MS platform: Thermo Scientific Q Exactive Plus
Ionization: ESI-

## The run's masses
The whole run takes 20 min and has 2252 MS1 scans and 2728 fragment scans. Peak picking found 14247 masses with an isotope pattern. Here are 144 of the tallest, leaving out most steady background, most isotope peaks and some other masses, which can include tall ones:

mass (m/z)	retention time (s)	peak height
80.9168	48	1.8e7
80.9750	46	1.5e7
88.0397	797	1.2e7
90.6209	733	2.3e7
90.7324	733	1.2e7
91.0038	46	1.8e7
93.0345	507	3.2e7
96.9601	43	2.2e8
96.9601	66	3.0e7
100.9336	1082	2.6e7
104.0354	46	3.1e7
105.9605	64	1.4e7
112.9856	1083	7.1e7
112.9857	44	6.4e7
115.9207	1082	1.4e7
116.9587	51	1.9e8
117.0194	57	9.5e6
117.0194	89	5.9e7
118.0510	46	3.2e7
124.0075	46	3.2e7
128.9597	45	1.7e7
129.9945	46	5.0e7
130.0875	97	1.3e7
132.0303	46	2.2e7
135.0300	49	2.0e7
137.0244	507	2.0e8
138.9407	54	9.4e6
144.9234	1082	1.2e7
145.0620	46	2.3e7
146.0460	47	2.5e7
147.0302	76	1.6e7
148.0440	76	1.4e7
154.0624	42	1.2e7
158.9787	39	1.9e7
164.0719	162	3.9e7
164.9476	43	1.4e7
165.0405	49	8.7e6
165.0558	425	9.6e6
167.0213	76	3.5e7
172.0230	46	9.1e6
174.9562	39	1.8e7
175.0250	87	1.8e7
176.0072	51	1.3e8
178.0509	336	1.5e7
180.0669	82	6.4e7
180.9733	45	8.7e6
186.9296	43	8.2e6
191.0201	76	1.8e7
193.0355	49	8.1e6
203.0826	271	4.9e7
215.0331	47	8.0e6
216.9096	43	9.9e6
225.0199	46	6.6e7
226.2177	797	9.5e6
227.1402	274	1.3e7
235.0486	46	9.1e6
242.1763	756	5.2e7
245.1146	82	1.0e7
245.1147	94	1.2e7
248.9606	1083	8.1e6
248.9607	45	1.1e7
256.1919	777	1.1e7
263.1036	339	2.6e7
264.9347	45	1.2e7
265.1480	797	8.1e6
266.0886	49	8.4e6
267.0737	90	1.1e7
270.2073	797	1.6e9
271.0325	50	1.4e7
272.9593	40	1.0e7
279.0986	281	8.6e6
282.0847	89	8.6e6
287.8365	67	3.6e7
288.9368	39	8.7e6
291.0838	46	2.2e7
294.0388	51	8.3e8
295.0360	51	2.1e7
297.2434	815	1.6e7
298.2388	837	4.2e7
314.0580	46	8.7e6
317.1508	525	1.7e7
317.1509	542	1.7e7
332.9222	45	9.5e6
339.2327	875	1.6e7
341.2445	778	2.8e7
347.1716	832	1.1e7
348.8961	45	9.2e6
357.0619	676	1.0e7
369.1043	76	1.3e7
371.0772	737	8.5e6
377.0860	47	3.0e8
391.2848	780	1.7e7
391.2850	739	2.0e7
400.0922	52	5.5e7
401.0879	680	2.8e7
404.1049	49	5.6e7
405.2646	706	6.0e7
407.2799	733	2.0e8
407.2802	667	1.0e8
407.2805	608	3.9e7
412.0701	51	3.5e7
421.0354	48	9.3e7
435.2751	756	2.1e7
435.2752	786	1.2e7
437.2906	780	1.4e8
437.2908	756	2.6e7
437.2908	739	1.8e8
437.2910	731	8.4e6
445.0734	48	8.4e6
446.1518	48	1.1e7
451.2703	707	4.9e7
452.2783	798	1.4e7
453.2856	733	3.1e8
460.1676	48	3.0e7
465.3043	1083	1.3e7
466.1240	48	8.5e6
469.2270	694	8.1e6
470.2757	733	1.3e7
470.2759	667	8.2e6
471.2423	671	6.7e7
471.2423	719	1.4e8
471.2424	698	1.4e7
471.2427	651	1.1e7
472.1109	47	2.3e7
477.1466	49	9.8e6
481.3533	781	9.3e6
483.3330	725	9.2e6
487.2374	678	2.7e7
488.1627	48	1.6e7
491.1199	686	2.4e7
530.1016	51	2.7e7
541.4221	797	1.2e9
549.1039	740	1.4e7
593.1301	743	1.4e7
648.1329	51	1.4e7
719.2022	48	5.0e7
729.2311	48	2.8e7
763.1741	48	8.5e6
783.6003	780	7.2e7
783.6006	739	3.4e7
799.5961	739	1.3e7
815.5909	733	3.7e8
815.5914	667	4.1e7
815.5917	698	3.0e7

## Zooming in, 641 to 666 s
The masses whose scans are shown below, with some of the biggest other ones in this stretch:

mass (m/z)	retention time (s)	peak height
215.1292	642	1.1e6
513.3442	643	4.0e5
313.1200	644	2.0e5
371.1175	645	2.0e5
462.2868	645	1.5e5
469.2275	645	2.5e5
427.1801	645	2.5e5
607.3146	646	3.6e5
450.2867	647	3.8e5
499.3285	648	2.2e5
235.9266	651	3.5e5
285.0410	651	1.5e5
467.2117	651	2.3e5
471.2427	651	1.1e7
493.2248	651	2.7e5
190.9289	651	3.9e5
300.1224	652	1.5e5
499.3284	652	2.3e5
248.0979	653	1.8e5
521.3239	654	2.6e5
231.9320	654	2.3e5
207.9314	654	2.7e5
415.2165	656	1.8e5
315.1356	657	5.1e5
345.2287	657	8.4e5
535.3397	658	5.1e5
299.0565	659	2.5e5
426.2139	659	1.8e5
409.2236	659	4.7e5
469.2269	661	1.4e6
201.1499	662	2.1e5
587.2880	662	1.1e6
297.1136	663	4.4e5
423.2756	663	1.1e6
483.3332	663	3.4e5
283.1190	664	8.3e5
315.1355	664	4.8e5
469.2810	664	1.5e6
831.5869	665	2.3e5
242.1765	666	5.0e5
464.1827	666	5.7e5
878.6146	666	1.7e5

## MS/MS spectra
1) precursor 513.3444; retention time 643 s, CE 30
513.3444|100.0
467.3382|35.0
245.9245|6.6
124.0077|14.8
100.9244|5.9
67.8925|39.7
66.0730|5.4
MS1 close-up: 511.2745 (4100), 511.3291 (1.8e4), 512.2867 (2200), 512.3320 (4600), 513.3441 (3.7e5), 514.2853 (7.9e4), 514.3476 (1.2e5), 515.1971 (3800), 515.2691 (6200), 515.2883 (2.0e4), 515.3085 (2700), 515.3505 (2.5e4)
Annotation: Tentative composition C28H49O8-.

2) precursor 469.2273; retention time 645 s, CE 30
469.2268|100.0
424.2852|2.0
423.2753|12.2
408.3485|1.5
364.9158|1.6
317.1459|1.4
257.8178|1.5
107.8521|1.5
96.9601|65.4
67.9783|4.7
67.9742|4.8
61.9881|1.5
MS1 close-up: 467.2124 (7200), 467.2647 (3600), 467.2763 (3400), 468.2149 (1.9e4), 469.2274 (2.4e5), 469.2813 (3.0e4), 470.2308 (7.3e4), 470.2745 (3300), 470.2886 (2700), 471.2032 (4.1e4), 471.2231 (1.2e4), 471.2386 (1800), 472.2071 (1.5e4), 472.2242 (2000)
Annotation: Tentative composition C24H37O7S-. A better scan would help confirm this. (p = 0.69).
Peak formulas, by exact mass:
- 96.9601 HO4S-
- 469.2268 C24H37O7S- (precursor)

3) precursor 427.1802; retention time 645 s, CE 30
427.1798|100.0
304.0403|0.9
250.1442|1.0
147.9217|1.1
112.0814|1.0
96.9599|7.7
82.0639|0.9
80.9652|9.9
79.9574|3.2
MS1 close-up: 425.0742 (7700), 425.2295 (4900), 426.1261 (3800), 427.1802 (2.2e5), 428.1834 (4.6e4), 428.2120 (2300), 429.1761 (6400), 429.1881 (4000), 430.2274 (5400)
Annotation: Ion C21H31O7S-, likely [M-H]- of C21H32O7S; structure open. (p = 0.88). Likely class: Steroids and steroid derivatives.
Peak formulas, by exact mass:
- 80.9652 HO3S-
- 96.9599 HO4S-
- 427.1798 C21H31O7S- (precursor)

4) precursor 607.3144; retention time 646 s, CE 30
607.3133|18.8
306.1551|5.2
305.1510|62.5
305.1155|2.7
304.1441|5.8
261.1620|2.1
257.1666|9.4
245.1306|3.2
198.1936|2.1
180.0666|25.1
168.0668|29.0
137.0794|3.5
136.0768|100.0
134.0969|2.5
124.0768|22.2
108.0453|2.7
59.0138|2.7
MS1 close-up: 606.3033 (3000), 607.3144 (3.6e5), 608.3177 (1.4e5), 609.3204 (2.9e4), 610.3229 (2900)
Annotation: Ion C33H43N4O7-, likely [M-H]- of C33H44N4O7; structure open. (p = 0.86). Likely class: Tetrapyrroles and derivatives.
Peak formulas, by exact mass:
- 124.0768 C7H10NO-
- 136.0768 C8H10NO-
- 168.0668 C8H10NO3-
- 180.0666 C9H10NO3-
- 257.1666 C16H21N2O-
- 305.1510 C16H21N2O4-
- 607.3133 C33H43N4O7- (precursor)

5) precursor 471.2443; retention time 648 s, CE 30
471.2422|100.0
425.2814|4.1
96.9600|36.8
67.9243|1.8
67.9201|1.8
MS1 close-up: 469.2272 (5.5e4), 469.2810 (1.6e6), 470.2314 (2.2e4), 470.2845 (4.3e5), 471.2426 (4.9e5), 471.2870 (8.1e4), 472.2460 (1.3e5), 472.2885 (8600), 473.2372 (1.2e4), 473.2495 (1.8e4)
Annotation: Tentative composition C24H39O7S-. (p = 0.58). Likely class: Steroids and steroid derivatives.
Ranked candidates for C24H40O7S [M-H]-:
- 3-Ketopetromyzonol sulfate, CC(CCCOS(=O)(=O)O)C1CCC2C3C(O)CC4CC(=O)CCC4(C)C3CC(O)C12C 0.11
- CC(CCC(=O)O)C1CCC2C3CCC4CC(OS(=O)(=O)O)CCC4(C)C3CC(O)C12C 0.09
- Ursodeoxycholic acid 3-sulfate, CC(CCC(=O)O)C1CCC2C3C(O)CC4CC(OS(=O)(=O)O)CCC4(C)C3CCC12C 0.09
- deoxycholic acid 12-sulfate, CC(CCC(=O)O)C1CCC2C3CCC4CC(O)CCC4(C)C3CC(OS(=O)(=O)O)C12C 0.07
- something else 0.64
Peak formulas, by exact mass:
- 96.9600 HO4S-
- 471.2422 C24H39O7S- (precursor)

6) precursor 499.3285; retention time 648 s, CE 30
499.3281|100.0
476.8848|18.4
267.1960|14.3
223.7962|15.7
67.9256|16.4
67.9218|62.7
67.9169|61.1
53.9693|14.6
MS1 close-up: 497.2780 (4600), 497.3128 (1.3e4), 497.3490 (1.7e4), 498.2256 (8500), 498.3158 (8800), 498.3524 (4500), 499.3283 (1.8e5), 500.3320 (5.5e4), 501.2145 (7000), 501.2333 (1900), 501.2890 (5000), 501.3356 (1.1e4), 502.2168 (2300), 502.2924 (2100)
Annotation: The ion is C27H47O8-. A better scan would help confirm this. Much of the strong signal is not assigned to this ion.

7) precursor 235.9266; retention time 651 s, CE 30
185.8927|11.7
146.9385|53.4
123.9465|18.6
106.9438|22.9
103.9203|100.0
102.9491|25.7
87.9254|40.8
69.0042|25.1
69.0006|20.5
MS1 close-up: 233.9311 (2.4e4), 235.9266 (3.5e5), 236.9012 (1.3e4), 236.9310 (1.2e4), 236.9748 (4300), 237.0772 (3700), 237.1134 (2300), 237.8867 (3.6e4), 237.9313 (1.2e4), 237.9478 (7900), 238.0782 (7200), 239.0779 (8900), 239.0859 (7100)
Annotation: Likely inorganic or metal-containing ion. (p = 0.80)

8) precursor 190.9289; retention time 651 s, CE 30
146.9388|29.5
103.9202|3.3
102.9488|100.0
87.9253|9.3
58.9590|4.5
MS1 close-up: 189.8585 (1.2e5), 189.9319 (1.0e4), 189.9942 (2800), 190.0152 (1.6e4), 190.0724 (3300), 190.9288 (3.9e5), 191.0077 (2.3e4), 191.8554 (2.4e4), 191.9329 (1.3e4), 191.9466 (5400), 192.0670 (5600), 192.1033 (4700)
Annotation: Likely inorganic or metal-containing ion. (p = 0.80)

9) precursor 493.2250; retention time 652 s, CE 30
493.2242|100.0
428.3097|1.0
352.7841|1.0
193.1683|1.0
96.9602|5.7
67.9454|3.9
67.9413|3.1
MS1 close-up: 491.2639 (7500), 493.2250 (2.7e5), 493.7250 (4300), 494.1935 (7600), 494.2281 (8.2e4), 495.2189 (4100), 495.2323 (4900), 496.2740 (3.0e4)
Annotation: Tentative composition C24H38NaO7S-. Another ion of the same compound would help confirm this.

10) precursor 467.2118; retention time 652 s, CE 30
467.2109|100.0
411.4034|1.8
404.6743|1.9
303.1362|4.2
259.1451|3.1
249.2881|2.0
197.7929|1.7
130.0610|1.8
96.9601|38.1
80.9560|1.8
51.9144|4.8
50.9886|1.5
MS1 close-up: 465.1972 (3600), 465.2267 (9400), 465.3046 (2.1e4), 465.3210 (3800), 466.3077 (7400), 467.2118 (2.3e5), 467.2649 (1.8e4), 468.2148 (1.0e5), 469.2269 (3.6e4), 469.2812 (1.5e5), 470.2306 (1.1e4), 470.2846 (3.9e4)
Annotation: Ion C24H35O7S-, likely [M-H]- of C24H36O7S; structure open. (p = 0.76). Likely class: Steroids and steroid derivatives. A better scan would help confirm this.
Peak formulas, by exact mass:
- 96.9601 HO4S-
- 467.2109 C24H35O7S- (precursor)

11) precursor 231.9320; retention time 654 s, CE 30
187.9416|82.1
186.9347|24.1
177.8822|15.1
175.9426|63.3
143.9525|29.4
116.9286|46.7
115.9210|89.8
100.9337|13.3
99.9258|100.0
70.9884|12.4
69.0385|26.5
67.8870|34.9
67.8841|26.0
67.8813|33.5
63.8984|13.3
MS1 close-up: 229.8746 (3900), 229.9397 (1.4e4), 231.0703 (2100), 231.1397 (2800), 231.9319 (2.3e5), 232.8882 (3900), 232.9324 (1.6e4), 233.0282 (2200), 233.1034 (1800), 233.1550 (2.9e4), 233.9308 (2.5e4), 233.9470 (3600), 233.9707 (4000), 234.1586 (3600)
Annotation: Likely inorganic or metal-containing ion. (p = 0.80)

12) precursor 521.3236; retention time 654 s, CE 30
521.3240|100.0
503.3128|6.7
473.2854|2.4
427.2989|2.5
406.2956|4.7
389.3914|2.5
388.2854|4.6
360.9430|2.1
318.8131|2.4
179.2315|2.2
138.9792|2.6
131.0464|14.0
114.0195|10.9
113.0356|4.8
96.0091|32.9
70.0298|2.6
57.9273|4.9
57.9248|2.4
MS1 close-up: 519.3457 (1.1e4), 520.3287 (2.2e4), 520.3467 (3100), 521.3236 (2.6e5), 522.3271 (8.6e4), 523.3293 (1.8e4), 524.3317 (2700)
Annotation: [M-H]- of C28H46N2O7: Asn-CA, CC(CCC(=O)NC(CC(N)=O)C(=O)O)C1CCC2C3C(O)CC4CC(O)CCC4(C)C3CC(O)C12C, or an isomer much like it. (p = 0.91). Likely class: Steroids and steroid derivatives.
Peak formulas, by exact mass:
- 70.0298 C3H4NO-
- 96.0091 C4H2NO2-
- 113.0356 C4H5N2O2-
- 114.0195 C4H4NO3-
- 131.0464 C4H7N2O3-
- 388.2854 C24H38NO3-
- 406.2956 C24H40NO4-
- 503.3128 C28H43N2O6-
- 521.3240 C28H45N2O7- (precursor)

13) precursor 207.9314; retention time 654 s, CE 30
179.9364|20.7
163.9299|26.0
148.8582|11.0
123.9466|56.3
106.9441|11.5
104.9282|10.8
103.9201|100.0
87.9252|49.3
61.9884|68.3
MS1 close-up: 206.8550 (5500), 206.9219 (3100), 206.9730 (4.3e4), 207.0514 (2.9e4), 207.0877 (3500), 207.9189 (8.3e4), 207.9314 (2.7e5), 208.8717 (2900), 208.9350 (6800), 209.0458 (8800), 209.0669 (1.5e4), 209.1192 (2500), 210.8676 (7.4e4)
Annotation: Likely inorganic or metal-containing ion. (p = 0.80)

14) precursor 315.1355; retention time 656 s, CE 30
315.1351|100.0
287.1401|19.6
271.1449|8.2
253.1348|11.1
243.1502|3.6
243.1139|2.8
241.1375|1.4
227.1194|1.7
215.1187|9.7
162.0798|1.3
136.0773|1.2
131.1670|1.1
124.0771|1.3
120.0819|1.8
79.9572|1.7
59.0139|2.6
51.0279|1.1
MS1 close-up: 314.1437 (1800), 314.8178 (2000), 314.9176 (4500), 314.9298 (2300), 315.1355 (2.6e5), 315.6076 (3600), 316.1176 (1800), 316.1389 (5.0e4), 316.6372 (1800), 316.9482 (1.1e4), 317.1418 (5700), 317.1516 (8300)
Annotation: Best formula C17H20N2O4 as [M-H]-; not identified further.
Peak formulas, by exact mass:
- 59.0139 C2H3O2-
- 120.0819 C8H10N-
- 124.0771 C7H10NO-
- 136.0773 C8H10NO-
- 215.1187 C13H15N2O-
- 227.1194 C14H15N2O-
- 243.1139 C14H15N2O2-
- 243.1502 C15H19N2O-
- 253.1348 C16H17N2O-
- 271.1449 C16H19N2O2-
- 287.1401 C16H19N2O3-
- 315.1351 C17H19N2O4- (precursor)

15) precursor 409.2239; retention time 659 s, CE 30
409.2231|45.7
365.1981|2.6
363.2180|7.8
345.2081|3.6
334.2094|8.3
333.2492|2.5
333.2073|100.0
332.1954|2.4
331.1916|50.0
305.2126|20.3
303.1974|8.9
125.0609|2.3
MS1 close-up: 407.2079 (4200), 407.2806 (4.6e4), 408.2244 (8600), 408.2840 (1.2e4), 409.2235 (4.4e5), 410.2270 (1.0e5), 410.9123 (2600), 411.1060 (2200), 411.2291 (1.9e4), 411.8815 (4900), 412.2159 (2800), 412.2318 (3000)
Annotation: The ion is C22H33O7-. (p = 0.98).
Peak formulas, by exact mass:
- 303.1974 C19H27O3-
- 305.2126 C19H29O3-
- 331.1916 C20H27O4-
- 333.2073 C20H29O4-
- 363.2180 C21H31O5-
- 409.2231 C22H33O7- (precursor)

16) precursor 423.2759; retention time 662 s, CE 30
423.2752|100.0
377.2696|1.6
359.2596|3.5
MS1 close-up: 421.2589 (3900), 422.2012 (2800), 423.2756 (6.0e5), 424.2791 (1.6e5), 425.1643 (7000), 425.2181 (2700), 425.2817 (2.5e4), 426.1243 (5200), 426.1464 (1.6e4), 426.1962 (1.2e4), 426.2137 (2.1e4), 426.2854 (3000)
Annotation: The ion is C24H39O6-. (p = 1.00). Likely class: Steroids and steroid derivatives.
Peak formulas, by exact mass:
- 359.2596 C23H35O3-
- 377.2696 C23H37O4-
- 423.2752 C24H39O6- (precursor)

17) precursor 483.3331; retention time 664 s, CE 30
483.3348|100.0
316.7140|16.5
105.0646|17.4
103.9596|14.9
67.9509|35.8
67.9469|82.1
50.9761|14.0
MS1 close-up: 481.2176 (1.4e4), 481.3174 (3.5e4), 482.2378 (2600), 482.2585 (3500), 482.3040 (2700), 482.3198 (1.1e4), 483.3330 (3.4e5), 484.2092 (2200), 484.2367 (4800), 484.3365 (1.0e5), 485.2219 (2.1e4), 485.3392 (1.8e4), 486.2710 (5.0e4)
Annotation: Tentative composition C27H47O7-. A better scan would help confirm this. Much of the strong signal is not assigned to this ion.

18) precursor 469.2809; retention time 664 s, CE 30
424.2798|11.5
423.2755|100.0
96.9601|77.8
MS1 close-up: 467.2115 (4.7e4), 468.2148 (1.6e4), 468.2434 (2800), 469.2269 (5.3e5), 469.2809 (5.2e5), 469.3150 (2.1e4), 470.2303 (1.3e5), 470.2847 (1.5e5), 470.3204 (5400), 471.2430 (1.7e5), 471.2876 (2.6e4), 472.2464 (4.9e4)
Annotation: Tentative composition C25H41O8-. (p = 0.84) Likely class: Steroids and steroid derivatives. The spectrum may be mixed.
Peak formulas, by exact mass:
- 423.2755 C24H39O6-

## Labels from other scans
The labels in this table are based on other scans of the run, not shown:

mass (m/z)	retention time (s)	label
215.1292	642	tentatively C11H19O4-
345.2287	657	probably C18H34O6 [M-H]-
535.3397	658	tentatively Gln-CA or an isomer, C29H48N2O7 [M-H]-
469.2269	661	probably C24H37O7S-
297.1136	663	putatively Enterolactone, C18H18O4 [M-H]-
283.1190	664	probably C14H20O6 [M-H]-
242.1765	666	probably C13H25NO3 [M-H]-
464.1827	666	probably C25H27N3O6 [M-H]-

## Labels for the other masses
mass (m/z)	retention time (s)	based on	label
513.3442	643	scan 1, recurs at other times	tentatively C28H49O8- (perhaps background, or a peak's tail)
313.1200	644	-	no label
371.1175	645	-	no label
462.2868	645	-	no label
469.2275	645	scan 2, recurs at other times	tentatively C24H37O7S- (perhaps background, or a peak's tail)
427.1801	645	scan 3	probably C21H32O7S [M-H]-
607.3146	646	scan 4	probably C33H44N4O7 [M-H]-
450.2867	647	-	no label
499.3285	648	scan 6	probably C27H47O8- (the spectrum may be mixed)
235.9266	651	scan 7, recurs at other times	probably an inorganic or metal-containing ion (perhaps background, or a peak's tail)
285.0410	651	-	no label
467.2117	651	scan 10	probably C24H36O7S [M-H]-
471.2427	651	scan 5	tentatively C24H39O7S-
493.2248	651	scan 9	tentatively C24H38NaO7S-
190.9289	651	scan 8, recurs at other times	probably an inorganic or metal-containing ion (perhaps background, or a peak's tail)
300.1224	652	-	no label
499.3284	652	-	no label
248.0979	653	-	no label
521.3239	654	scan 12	Asn-CA or an isomer, C28H46N2O7 [M-H]-
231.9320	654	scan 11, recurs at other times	probably an inorganic or metal-containing ion (perhaps background, or a peak's tail)
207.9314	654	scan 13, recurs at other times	probably an inorganic or metal-containing ion (perhaps background, or a peak's tail)
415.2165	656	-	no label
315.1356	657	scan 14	probably C17H20N2O4 [M-H]-
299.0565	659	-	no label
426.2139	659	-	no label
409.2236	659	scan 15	C22H33O7-
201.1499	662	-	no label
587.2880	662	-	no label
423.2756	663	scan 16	C24H39O6-
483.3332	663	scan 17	tentatively C27H47O7- (the spectrum may be mixed)
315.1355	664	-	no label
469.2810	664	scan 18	tentatively C25H41O8- (the spectrum may be mixed)
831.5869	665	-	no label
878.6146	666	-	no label